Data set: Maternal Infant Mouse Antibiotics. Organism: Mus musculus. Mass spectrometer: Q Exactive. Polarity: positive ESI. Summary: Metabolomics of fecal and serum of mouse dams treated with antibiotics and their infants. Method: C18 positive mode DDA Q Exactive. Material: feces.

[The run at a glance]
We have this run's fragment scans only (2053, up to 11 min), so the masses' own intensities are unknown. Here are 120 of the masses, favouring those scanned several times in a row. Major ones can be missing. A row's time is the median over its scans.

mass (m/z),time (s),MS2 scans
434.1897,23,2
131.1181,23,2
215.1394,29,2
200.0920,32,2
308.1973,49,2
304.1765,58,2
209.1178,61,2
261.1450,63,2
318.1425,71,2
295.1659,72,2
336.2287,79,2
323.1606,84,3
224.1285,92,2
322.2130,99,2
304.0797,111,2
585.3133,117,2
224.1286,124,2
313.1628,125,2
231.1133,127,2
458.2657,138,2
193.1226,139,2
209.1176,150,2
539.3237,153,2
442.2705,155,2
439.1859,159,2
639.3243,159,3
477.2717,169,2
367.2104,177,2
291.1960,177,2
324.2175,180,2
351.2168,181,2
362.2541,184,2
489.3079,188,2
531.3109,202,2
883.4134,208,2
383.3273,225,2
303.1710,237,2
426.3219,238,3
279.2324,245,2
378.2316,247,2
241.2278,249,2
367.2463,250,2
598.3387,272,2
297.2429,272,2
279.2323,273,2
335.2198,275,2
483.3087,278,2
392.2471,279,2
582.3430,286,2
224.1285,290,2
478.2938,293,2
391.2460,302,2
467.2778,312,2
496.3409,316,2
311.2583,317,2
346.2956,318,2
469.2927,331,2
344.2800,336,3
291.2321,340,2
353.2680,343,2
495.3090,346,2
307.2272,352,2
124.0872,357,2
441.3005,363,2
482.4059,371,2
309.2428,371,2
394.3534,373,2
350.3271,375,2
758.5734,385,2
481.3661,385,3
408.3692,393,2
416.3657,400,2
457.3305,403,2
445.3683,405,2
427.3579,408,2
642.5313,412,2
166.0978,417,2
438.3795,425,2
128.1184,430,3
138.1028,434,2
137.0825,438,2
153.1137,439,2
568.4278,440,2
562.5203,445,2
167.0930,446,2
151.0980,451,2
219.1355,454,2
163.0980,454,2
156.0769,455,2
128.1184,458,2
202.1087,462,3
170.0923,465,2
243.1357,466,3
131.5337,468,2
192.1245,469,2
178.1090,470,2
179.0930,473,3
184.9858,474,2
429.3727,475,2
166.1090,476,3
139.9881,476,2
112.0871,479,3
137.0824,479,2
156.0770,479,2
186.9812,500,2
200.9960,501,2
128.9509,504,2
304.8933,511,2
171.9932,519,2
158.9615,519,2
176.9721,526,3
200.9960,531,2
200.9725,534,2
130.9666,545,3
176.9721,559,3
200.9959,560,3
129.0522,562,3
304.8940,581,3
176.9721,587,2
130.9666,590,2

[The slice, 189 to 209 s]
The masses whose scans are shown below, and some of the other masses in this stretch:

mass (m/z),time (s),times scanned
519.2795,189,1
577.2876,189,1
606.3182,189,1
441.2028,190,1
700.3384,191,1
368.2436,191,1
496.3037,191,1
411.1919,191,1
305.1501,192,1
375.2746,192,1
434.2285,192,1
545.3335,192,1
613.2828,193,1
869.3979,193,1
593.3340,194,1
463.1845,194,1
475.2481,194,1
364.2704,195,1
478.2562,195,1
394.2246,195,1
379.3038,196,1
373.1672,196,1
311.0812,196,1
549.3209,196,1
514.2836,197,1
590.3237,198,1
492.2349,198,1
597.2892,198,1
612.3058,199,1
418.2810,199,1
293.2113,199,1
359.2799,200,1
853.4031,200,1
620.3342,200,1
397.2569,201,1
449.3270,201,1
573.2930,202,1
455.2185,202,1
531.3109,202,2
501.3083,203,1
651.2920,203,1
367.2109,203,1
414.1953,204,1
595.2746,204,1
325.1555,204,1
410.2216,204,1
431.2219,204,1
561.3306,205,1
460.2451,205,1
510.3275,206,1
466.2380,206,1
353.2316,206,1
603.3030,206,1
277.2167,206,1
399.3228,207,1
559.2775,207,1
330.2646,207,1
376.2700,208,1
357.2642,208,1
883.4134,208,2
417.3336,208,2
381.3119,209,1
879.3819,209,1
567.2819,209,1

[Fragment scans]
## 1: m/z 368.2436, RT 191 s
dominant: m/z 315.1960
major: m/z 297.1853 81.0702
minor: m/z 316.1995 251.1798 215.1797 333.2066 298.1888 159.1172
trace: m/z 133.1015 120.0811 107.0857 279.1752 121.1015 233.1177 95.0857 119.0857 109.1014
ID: Ion C20H34NO5+, likely [M+NH4]+ of C20H30O5; structure open.
Peak assignments:
  333.2066 C20H29O4+ (loss of H2O + NH3)
  315.1960 C20H27O3+ (loss of 2 H2O + NH3)
  297.1853 C20H25O2+
  279.1752 C20H23O+
  251.1798 C19H23+
  215.1797 C16H23+ (loss of C4H11NO5)
  159.1172 C12H15+
  133.1015 C10H13+
  121.1015 C9H13+
  119.0857 C9H11+
  109.1014 C8H13+
  107.0857 C8H11+
  95.0857 C7H11+
  81.0702 C6H9+

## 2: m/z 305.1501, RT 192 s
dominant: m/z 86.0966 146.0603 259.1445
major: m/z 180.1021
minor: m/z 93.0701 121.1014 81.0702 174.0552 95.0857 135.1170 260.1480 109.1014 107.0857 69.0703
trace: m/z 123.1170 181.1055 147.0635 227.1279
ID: Ion C16H21N2O4+, likely [M+H]+ of C16H20N2O4; structure open. Class: Carboxylic acids and derivatives.
Candidates for C16H20N2O4 [M+H]+, with the chance of each:
  CCC(C)C(NC(=O)CC1C(=O)Nc2ccccc21)C(=O)O (in silico), p=12%
  something else, p=88%
Peak assignments:
  259.1445 C15H19N2O2+ (loss of CH2O2)
  227.1279 C12H19O4+ (loss of C4H2N2)
  180.1021 C10H14NO2+ (loss of C6H7NO2)
  174.0552 C10H8NO2+ (loss of C6H13NO2)
  146.0603 C9H8NO+ (loss of C7H13NO3)
  135.1170 C10H15+ (loss of C6H6N2O4)
  123.1170 C9H15+ (loss of C7H6N2O4)
  121.1014 C9H13+ (loss of C7H8N2O4)
  109.1014 C8H13+ (loss of C8H8N2O4)
  107.0857 C8H11+ (loss of C8H10N2O4)
  95.0857 C7H11+
  93.0701 C7H9+
  86.0966 C5H12N+
  81.0702 C6H9+
  69.0703 C5H9+

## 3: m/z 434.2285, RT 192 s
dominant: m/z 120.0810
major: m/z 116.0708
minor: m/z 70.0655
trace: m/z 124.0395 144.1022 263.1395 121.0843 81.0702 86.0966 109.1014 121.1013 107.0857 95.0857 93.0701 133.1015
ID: Ion C22H32N3O6+, likely [M+H]+ of C22H31N3O6; structure open.
Peak assignments:
  263.1395 C14H19N2O3+ (loss of C8H13NO3)
  144.1022 C7H14NO2+
  124.0395 C6H6NO2+
  121.1013 C9H13+
  120.0810 C8H10N+
  116.0708 C5H10NO2+
  109.1014 C8H13+
  107.0857 C8H11+
  95.0857 C7H11+
  86.0966 C5H12N+
  81.0702 C6H9+
  70.0655 C4H8N+

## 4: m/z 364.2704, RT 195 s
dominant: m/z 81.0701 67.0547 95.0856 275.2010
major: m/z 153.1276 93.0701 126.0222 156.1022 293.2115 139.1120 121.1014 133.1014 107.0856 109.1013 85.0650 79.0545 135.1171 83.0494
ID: Ion formula C18H38NO6+; adduct and structure open.
Peak assignments:
  293.2115 C18H29O3+
  275.2010 C18H27O2+
  156.1022 C8H14NO2+
  153.1276 C10H17O+
  139.1120 C9H15O+
  135.1171 C10H15+
  133.1014 C10H13+
  121.1014 C9H13+
  109.1013 C8H13+
  107.0856 C8H11+
  95.0856 C7H11+
  93.0701 C7H9+
  85.0650 C5H9O+
  83.0494 C5H7O+
  81.0701 C6H9+
  79.0545 C6H7+
  67.0547 C5H7+

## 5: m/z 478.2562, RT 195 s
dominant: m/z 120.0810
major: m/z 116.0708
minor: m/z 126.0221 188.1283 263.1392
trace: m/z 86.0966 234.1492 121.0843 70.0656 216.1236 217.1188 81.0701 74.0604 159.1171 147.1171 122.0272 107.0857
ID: Ion C24H36N3O7+, likely [M+H]+ of C24H35N3O7; structure open. Class: Carboxylic acids and derivatives.
Peak assignments:
  263.1392 C14H19N2O3+
  234.1492 C14H20NO2+
  217.1188 C9H17N2O4+
  216.1236 C10H18NO4+
  188.1283 C9H18NO3+
  120.0810 C8H10N+
  116.0708 C5H10NO2+
  86.0966 C5H12N+
  81.0701 C6H9+
  70.0656 C4H8N+

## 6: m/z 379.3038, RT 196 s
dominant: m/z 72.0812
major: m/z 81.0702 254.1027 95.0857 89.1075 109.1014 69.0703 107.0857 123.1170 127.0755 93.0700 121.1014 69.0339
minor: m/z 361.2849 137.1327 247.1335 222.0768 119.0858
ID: Small ions: 137.1327 C10H17+, 127.0755 C7H11O2+, 123.1170 C9H15+, 121.1014 C9H13+, 119.0858 C9H11+, 109.1014 C8H13+, 107.0857 C8H11+, 95.0857 C7H11+, 93.0700 C7H9+, 89.1075 C4H13N2+, 81.0702 C6H9+, 72.0812 C4H10N+, 69.0703 C5H9+, 69.0339 C4H5O+. No confident formula. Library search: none.

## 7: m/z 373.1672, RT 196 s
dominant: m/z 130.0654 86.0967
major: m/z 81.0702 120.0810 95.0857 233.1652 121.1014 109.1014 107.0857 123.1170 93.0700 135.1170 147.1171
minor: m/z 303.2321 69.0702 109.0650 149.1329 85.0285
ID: Small ions: 149.1329 C11H17+, 147.1171 C11H15+, 135.1170 C10H15+, 130.0654 C9H8N+, 123.1170 C9H15+, 121.1014 C9H13+, 120.0810 C8H10N+, 109.1014 C8H13+, 109.0650 C7H9O+, 107.0857 C8H11+, 95.0857 C7H11+, 93.0700 C7H9+, 86.0967 C5H12N+, 85.0285 C4H5O2+, 81.0702 C6H9+, 69.0702 C5H9+. Commonly read as 130.0654 (indole methylene), 120.0810 (phenylalanine immonium), 86.0967 (leucine or isoleucine immonium), though other structures fit. No confident formula. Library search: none.

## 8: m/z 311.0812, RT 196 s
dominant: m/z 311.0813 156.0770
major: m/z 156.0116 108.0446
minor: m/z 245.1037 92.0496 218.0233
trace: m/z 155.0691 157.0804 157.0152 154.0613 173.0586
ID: [M+H]+ of Sulfadimethoxine (C12H14N4O4S); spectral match. COc1cc(NS(=O)(=O)c2ccc(N)cc2)nc(OC)n1 Ambiguous: Sulfadoxine (COc1ncnc(NS(=O)(=O)c2ccc(N)cc2)c1OC) fits too. (Benzenoids / Benzene and substituted derivatives).
Peak assignments:
  311.0813 C12H15N4O4S+ precursor
  245.1037 C12H13N4O2+ (loss of H2O2S)
  218.0233 C6H8N3O4S+ (loss of C6H7N)
  156.0770 C6H10N3O2+ (loss of C6H5NO2S)
  156.0116 C6H6NO2S+ (loss of C6H9N3O2)
  154.0613 C6H8N3O2+ (loss of C6H7NO2S)
  108.0446 C6H6NO+
  92.0496 C6H6N+

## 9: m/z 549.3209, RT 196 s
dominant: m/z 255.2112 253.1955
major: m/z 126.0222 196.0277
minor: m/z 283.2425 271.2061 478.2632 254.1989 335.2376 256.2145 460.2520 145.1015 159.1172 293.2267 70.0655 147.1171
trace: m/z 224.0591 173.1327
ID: Ion C26H49N2O8S+, likely [M+NH4]+ of C26H45NO8S; structure open. Class: Steroids and steroid derivatives.
Peak assignments:
  478.2632 C26H40NO5S+
  460.2520 C26H38NO4S+
  283.2425 C21H31+
  271.2061 C19H27O+
  255.2112 C19H27+
  253.1955 C19H25+
  224.0591 C7H14NO5S+
  196.0277 C5H10NO5S+
  173.1327 C13H17+
  159.1172 C12H15+
  147.1171 C11H15+
  145.1015 C11H13+
  126.0222 C2H8NO3S+
  70.0655 C4H8N+

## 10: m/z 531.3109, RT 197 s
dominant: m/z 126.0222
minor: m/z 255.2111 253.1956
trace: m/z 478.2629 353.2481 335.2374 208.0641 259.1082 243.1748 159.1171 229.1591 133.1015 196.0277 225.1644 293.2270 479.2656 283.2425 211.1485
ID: Ion C26H47N2O7S+, likely [M+NH4]+ of C26H43NO7S; structure open. Class: Steroids and steroid derivatives.
Peak assignments:
  478.2629 C26H40NO5S+ (loss of 2 H2O + NH3)
  259.1082 C14H15N2O3+
  255.2111 C19H27+
  253.1956 C19H25+
  243.1748 C17H23O+
  208.0641 C7H14NO4S+
  126.0222 C2H8NO3S+

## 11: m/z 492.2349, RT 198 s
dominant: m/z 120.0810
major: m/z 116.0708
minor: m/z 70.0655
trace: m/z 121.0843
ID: Ion formula C24H34N3O8+; adduct and structure open. Class: Carboxylic acids and derivatives.
Peak assignments:
  120.0810 C8H10N+
  116.0708 C5H10NO2+
  70.0655 C4H8N+

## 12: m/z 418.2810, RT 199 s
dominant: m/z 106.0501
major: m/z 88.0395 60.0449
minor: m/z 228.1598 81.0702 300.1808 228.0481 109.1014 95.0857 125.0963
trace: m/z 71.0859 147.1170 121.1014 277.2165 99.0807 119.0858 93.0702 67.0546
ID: Ion C21H40NO7+, likely [M+H]+ of C21H39NO7; structure open.
Peak assignments:
  300.1808 C15H26NO5+ (loss of C6H14O2)
  277.2165 C18H29O2+
  228.1598 C12H22NO3+ (loss of C9H18O4)
  147.1170 C11H15+
  125.0963 C8H13O+
  121.1014 C9H13+
  119.0858 C9H11+
  109.1014 C8H13+
  106.0501 C3H8NO3+
  99.0807 C6H11O+
  95.0857 C7H11+
  93.0702 C7H9+
  88.0395 C3H6NO2+
  81.0702 C6H9+
  71.0859 C5H11+
  67.0546 C5H7+
  60.0449 C2H6NO+

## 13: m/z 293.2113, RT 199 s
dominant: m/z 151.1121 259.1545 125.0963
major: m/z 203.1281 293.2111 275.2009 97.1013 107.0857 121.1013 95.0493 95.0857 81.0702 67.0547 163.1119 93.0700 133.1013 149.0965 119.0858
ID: Ion formula C18H29O3+; adduct and structure open.
Peak assignments:
  293.2111 C18H29O3+ precursor
  275.2009 C18H27O2+ (loss of H2O)
  163.1119 C11H15O+ (loss of C7H14O2)
  151.1121 C10H15O+ (loss of C8H14O2)
  149.0965 C10H13O+ (loss of C8H16O2)
  133.1013 C10H13+ (loss of C8H16O3)
  125.0963 C8H13O+ (loss of C10H16O2)
  121.1013 C9H13+ (loss of C9H16O3)
  119.0858 C9H11+ (loss of C9H18O3)
  107.0857 C8H11+ (loss of C10H18O3)
  97.1013 C7H13+ (loss of C11H16O3)
  95.0857 C7H11+ (loss of C11H18O3)
  95.0493 C6H7O+ (loss of C12H22O2)
  93.0700 C7H9+
  81.0702 C6H9+
  67.0547 C5H7+

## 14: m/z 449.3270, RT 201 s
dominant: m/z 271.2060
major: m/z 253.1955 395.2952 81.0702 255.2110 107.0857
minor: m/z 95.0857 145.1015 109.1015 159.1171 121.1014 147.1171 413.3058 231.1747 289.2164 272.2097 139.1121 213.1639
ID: Ion formula C27H45O5+; adduct and structure open. Class: Steroids and steroid derivatives.
Candidates, with the chance of each:
  CC(CCC(O)C(C)C1C(O)CC2C3C(O)CC4CC(O)CCC4(C)C3CCC21C)C(=O)O as [M+H-H2O]+, p=17%
  CC(CCC(O)C(C)C1CCC2C3C(O)CC4CC(O)CCC4(C)C3CC(O)C12C)C(=O)O as [M+H-H2O]+, p=9%
  CC1CCC(C(C)C2CCC3C4C(O)CC5CC(O)CCC5(C)C4CC(O)C23C)OC1=O as [M+H]+, p=3%
  CC(CCC(O)C(C)C(=O)O)C1C(O)CC2C3C(O)CC4CC(O)CCC4(C)C3CCC21C as [M+H-H2O]+, p=3%
  something else, p=68%
Peak assignments:
  413.3058 C27H41O3+ (loss of 2 H2O)
  395.2952 C27H39O2+ (loss of 3 H2O)
  289.2164 C19H29O2+ (loss of C8H16O3)
  271.2060 C19H27O+ (loss of C8H18O4)
  255.2110 C19H27+ (loss of C8H18O5)
  231.1747 C16H23O+
  213.1639 C16H21+
  159.1171 C12H15+
  147.1171 C11H15+
  145.1015 C11H13+
  139.1121 C9H15O+
  121.1014 C9H13+
  109.1015 C8H13+
  107.0857 C8H11+
  95.0857 C7H11+
  81.0702 C6H9+

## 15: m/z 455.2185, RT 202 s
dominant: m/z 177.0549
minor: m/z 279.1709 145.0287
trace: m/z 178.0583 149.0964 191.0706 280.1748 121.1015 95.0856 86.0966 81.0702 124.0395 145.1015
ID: Ion C25H31N2O6+, likely [M+H]+ of C25H30N2O6; structure open. Class: Cinnamic acids and derivatives.
Peak assignments:
  279.1709 C15H23N2O3+ (loss of C10H8O3)
  191.0706 C11H11O3+
  177.0549 C10H9O3+
  149.0964 C10H13O+
  145.0287 C9H5O2+
  121.1015 C9H13+

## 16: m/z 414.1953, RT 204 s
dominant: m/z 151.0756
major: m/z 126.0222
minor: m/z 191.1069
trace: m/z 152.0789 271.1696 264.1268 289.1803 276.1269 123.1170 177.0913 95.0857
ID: Ion C20H32NO6S+, likely [M+H]+ of C20H31NO6S; structure open. Class: Benzopyrans.
Candidates for C20H31NO6S [M+H]+, with the chance of each:
  Cc1c(O)cc2c(c1C)OC(C)(CCCC(C)C(=O)NCCS(=O)(=O)O)CC2 (in silico), p=23%
  something else, p=77%
Peak assignments:
  289.1803 C18H25O3+ (loss of C2H7NO3S)
  276.1269 C12H22NO4S+ (loss of C8H10O2)
  271.1696 C18H23O2+
  264.1268 C11H22NO4S+ (loss of C9H10O2)
  191.1069 C12H15O2+
  151.0756 C9H11O2+
  126.0222 C2H8NO3S+
  123.1170 C9H15+

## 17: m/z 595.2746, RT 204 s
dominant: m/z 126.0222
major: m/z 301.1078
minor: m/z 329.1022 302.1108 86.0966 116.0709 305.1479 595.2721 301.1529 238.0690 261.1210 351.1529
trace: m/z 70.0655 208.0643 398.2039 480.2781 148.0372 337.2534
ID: Ion C29H40N4NaO8+, likely [M+Na]+ of C29H40N4O8; structure open.
Peak assignments:
  595.2721 C29H40N4NaO8+ precursor
  351.1529 C15H24N2NaO6+
  337.2534 C24H33O+
  305.1479 C14H22N2NaO4+
  301.1529 C15H22N2NaO3+
  301.1078 C17H17O5+
  261.1210 C12H18N2NaO3+
  238.0690 C9H13NNaO5+
  148.0372 C6H7NNaO2+
  116.0709 C5H10NO2+
  86.0966 C5H12N+
  70.0655 C4H8N+

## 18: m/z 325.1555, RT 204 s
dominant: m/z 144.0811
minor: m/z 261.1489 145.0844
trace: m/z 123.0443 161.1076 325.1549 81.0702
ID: Ion C19H21N2O3+, likely [M+H]+ of C19H20N2O3; structure open. Class: Indoles and derivatives.
Candidates for C19H20N2O3 [M+H]+, with the chance of each:
  O=C(CCc1ccc(O)c(O)c1)NCCc1c[nH]c2ccccc12 (in silico), p=21%
  something else, p=79%
Peak assignments:
  325.1549 C19H21N2O3+ precursor
  161.1076 C10H13N2+ (loss of C9H8O3)
  144.0811 C10H10N+ (loss of C9H11NO3)
  123.0443 C7H7O2+

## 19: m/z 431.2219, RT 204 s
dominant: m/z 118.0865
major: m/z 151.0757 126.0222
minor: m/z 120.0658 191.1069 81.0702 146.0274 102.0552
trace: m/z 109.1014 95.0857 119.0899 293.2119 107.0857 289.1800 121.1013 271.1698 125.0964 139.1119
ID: Elutes with scan 16, and the two masses fit one molecule, C20H31NO6S, as [M+H]+ there and [M+NH4]+ here. That would make the ion C20H35N2O6S+.
Candidates for C20H31NO6S [M+NH4]+, with the chance of each:
  Cc1c(O)cc2c(c1C)OC(C)(CCCC(C)C(=O)NCCS(=O)(=O)O)CC2 (in silico), p=15%
  something else, p=85%
Peak assignments:
  293.2119 C18H29O3+ (loss of C2H6N2O3S)
  289.1800 C18H25O3+
  271.1698 C18H23O2+
  191.1069 C12H15O2+
  151.0757 C9H11O2+
  146.0274 C5H8NO2S+
  139.1119 C9H15O+
  126.0222 C2H8NO3S+
  125.0964 C8H13O+
  121.1013 C9H13+
  120.0658 C4H10NO3+
  118.0865 C5H12NO2+
  109.1014 C8H13+
  107.0857 C8H11+
  102.0552 C4H8NO2+
  95.0857 C7H11+
  81.0702 C6H9+

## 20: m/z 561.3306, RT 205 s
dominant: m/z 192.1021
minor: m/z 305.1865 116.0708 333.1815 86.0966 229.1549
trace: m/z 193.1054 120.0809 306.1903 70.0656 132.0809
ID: Tentative composition C29H45N4O7+.
Peak assignments:
  333.1815 C18H25N2O4+
  305.1865 C17H25N2O3+
  229.1549 C11H21N2O3+
  192.1021 C11H14NO2+
  120.0809 C8H10N+
  116.0708 C5H10NO2+
  86.0966 C5H12N+

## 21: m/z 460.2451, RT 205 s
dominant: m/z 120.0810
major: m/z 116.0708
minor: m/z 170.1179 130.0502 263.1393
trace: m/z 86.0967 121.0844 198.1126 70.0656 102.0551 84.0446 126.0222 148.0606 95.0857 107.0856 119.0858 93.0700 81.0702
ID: Ion C24H34N3O6+, likely [M+H]+ of C24H33N3O6; structure open. Class: Carboxylic acids and derivatives.
Peak assignments:
  263.1393 C14H19N2O3+ (loss of C10H15NO3)
  198.1126 C10H16NO3+
  170.1179 C9H16NO2+
  148.0606 C5H10NO4+
  130.0502 C5H8NO3+
  120.0810 C8H10N+
  116.0708 C5H10NO2+
  107.0856 C8H11+
  102.0551 C4H8NO2+
  95.0857 C7H11+
  86.0967 C5H12N+
  84.0446 C4H6NO+
  70.0656 C4H8N+

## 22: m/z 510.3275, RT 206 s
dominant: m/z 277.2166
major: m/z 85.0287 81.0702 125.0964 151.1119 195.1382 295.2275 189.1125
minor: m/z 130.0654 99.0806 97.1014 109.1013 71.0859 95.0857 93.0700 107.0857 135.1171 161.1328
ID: Ion formula C24H48NO10+; adduct and structure open.
Peak assignments:
  277.2166 C18H29O2+
  195.1382 C12H19O2+
  189.1125 C9H17O4+
  161.1328 C12H17+
  151.1119 C10H15O+
  135.1171 C10H15+
  125.0964 C8H13O+
  109.1013 C8H13+
  107.0857 C8H11+
  99.0806 C6H11O+
  97.1014 C7H13+
  95.0857 C7H11+
  93.0700 C7H9+
  85.0287 C4H5O2+
  81.0702 C6H9+
  71.0859 C5H11+

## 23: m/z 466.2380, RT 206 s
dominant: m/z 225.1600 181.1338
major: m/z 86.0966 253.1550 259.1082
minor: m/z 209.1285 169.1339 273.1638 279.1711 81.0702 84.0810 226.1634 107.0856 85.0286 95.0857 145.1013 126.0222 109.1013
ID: Formula candidates: C23H36N3O5S+ 0.55. Top candidate: [M+H]+ of C23H35N3O5S. Assuming C23H36N3O5S+: assigned ions: 279.1711 C15H23N2O3+, 259.1082 C14H15N2O3+, 253.1550 C13H21N2O3+, 225.1600 C12H21N2O2+, 209.1285 C11H17N2O2+, 181.1338 C10H17N2O+, 169.1339 C9H17N2O+, 145.1013 C11H13+, 126.0222 C2H8NO3S+, 109.1013 C8H13+, 107.0856 C8H11+, 95.0857 C7H11+, 86.0966 C5H12N+, 85.0286 C4H5O2+, 84.0810 C5H10N+, 81.0702 C6H9+. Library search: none.

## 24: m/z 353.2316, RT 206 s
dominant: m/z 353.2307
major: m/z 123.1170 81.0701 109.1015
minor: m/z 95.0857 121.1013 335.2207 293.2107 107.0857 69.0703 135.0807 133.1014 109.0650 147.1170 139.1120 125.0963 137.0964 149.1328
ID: Losses from the precursor: H2O to 335.2207, C2H4O2 to 293.2107. Small ions: 149.1328 C11H17+, 147.1170 C11H15+, 139.1120 C9H15O+, 137.0964 C9H13O+, 135.0807 C9H11O+, 133.1014 C10H13+, 125.0963 C8H13O+, 123.1170 C9H15+, 121.1013 C9H13+, 109.1015 C8H13+, 109.0650 C7H9O+, 107.0857 C8H11+, 95.0857 C7H11+, 81.0701 C6H9+, 69.0703 C5H9+. No confident formula. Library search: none.

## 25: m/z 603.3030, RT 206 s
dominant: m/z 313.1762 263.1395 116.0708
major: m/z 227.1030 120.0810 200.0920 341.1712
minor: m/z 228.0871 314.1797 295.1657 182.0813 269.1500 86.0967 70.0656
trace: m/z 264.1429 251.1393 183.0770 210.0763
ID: Ion C30H43N4O9+, likely [M+H]+ of C30H42N4O9; structure open.
Peak assignments:
  341.1712 C16H25N2O6+
  313.1762 C15H25N2O5+
  295.1657 C15H23N2O4+
  269.1500 C13H21N2O4+
  263.1395 C14H19N2O3+
  251.1393 C13H19N2O3+
  228.0871 C10H14NO5+
  227.1030 C10H15N2O4+
  210.0763 C10H12NO4+
  200.0920 C9H14NO4+
  183.0770 C8H11N2O3+
  182.0813 C9H12NO3+
  120.0810 C8H10N+
  116.0708 C5H10NO2+
  86.0967 C5H12N+
  70.0656 C4H8N+

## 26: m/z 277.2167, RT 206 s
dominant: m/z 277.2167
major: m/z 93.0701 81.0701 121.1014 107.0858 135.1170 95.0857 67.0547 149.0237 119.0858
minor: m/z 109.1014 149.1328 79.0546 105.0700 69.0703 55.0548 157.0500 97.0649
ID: Ion formula C18H29O2+; adduct and structure open.
Peak assignments:
  277.2167 C18H29O2+ precursor
  149.1328 C11H17+ (loss of C7H12O2)
  135.1170 C10H15+ (loss of C8H14O2)
  121.1014 C9H13+ (loss of C9H16O2)
  119.0858 C9H11+ (loss of C9H18O2)
  109.1014 C8H13+ (loss of C10H16O2)
  107.0858 C8H11+ (loss of C10H18O2)
  105.0700 C8H9+ (loss of C10H20O2)
  97.0649 C6H9O+ (loss of C12H20O)
  95.0857 C7H11+ (loss of C11H18O2)
  93.0701 C7H9+ (loss of C11H20O2)
  81.0701 C6H9+ (loss of C12H20O2)
  79.0546 C6H7+ (loss of C12H22O2)
  69.0703 C5H9+
  67.0547 C5H7+
  55.0548 C4H7+

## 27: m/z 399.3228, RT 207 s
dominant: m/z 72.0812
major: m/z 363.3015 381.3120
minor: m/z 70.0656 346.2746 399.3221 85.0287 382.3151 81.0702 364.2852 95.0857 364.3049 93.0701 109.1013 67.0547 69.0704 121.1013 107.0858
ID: Ion C22H43N2O4+, likely [M+H]+ of C22H42N2O4; structure open.
Peak assignments:
  399.3221 C22H43N2O4+ precursor
  381.3120 C22H41N2O3+ (loss of H2O)
  364.2852 C22H38NO3+ (loss of H2O + NH3)
  363.3015 C22H39N2O2+ (loss of 2 H2O)
  346.2746 C22H36NO2+ (loss of 2 H2O + NH3)
  121.1013 C9H13+
  109.1013 C8H13+
  107.0858 C8H11+
  95.0857 C7H11+
  93.0701 C7H9+
  85.0287 C4H5O2+
  81.0702 C6H9+
  72.0812 C4H10N+
  70.0656 C4H8N+
  69.0704 C5H9+
  67.0547 C5H7+

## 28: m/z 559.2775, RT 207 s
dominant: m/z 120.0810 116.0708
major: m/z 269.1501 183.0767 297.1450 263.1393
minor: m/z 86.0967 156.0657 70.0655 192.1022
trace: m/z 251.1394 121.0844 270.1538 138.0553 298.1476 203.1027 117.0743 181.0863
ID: Small ions: 156.0657 C7H10NO3+, 138.0553 C7H8NO2+, 120.0810 C8H10N+, 116.0708 C5H10NO2+, 86.0967 C5H12N+, 70.0655 C4H8N+. Commonly read as 120.0810 (phenylalanine immonium), 86.0967 (leucine or isoleucine immonium), 70.0655 (proline immonium), though other structures fit. Formula candidates: C28H39N4O8+ 0.17. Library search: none.

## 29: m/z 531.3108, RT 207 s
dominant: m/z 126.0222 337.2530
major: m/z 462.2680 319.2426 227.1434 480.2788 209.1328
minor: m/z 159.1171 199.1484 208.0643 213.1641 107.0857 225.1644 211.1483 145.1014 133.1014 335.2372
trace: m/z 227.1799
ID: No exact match. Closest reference: Taurocholic acid, CC(CCC(=O)NCCS(=O)(=O)O)C1CCC2C3C(O)CC4CC(O)CCC4(C)C3CC(O)C12C ([M+NH4]+ 533.3255), shifted by -2.0157 (-H2). (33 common, 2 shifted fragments) Formula C26H43NO7S, [M+NH4]+. Suggests two fewer hydrogens (one more ring or double bond). Treat the relationship as a lead only.
Peak assignments:
  227.1799 C17H23+
  227.1434 C16H19O+
  225.1644 C17H21+
  213.1641 C16H21+
  211.1483 C16H19+
  208.0643 C7H14NO4S+
  199.1484 C15H19+
  159.1171 C12H15+
  145.1014 C11H13+
  133.1014 C10H13+
  126.0222 C2H8NO3S+
  107.0857 C8H11+

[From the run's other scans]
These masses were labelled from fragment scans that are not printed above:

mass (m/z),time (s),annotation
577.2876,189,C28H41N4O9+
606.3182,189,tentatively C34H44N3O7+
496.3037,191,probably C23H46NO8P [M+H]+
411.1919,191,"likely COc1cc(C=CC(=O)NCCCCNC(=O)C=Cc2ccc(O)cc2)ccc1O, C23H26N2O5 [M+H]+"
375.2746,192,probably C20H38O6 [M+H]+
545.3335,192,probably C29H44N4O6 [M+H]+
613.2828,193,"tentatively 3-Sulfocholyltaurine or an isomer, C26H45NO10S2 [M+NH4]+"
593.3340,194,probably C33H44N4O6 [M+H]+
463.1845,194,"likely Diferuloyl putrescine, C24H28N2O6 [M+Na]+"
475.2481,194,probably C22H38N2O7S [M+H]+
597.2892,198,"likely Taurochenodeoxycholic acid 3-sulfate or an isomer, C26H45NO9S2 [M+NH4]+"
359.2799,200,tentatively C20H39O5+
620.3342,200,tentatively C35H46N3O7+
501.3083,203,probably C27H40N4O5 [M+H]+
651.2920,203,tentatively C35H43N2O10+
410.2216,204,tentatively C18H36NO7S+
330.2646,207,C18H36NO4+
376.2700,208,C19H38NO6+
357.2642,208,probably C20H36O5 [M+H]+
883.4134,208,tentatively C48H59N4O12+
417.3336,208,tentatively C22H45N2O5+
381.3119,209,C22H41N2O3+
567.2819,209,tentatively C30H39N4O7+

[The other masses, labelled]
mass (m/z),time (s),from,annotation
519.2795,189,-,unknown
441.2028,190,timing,probably [M+H]+ of the molecule that gives 463.1845 (likely Diferuloyl putrescine)
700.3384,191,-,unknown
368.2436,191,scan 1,probably C20H30O5 [M+NH4]+
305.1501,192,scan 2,probably C16H20N2O4 [M+H]+
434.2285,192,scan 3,probably C22H31N3O6 [M+H]+
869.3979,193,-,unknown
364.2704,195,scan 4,C18H38NO6+
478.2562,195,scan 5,probably C24H35N3O7 [M+H]+
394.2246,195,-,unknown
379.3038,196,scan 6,unknown
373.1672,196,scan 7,unknown
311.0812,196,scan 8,"putatively Sulfadimethoxine or an isomer, C12H14N4O4S [M+H]+, often an added standard"
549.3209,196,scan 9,probably C26H45NO8S [M+NH4]+
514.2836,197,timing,probably [M+H-H2O]+ of the molecule that gives 549.3209 (C26H45NO8S)
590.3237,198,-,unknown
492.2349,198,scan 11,C24H34N3O8+
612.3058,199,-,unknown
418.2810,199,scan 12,probably C21H39NO7 [M+H]+
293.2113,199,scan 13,C18H29O3+
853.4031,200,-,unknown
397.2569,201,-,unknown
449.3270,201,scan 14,C27H45O5+
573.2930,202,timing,probably [M+H]+ of the molecule that gives 595.2746 (C29H40N4O8)
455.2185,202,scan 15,probably C25H30N2O6 [M+H]+
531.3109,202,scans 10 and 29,probably C26H43NO7S [M+NH4]+
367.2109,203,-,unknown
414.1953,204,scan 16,probably C20H31NO6S [M+H]+
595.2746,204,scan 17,probably C29H40N4O8 [M+Na]+
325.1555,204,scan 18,probably C19H20N2O3 [M+H]+
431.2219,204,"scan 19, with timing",probably [M+NH4]+ of the molecule that gives 414.1953 (C20H31NO6S)
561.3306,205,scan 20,tentatively C29H45N4O7+
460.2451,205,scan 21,probably C24H33N3O6 [M+H]+
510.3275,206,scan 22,C24H48NO10+
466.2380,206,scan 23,unknown
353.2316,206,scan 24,unknown
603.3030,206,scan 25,probably C30H42N4O9 [M+H]+
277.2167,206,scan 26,C18H29O2+
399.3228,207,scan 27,probably C22H42N2O4 [M+H]+
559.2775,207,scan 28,unknown
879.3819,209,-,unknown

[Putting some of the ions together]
- At 194 s, 2 masses probably come from one molecule, likely Diferuloyl putrescine (C24H28N2O6): 463.1845 [M+Na]+ and 441.2028 [M+H]+.
- At 196 s, 2 masses probably come from one molecule, C26H45NO8S: 549.3209 [M+NH4]+ and 514.2836 [M+H-H2O]+.
- At 204 s, 2 masses probably come from one molecule, C20H31NO6S: 414.1953 [M+H]+ and 431.2219 [M+NH4]+.
- At 204 s, 2 masses probably come from one molecule, C29H40N4O8: 595.2746 [M+Na]+ and 573.2930 [M+H]+.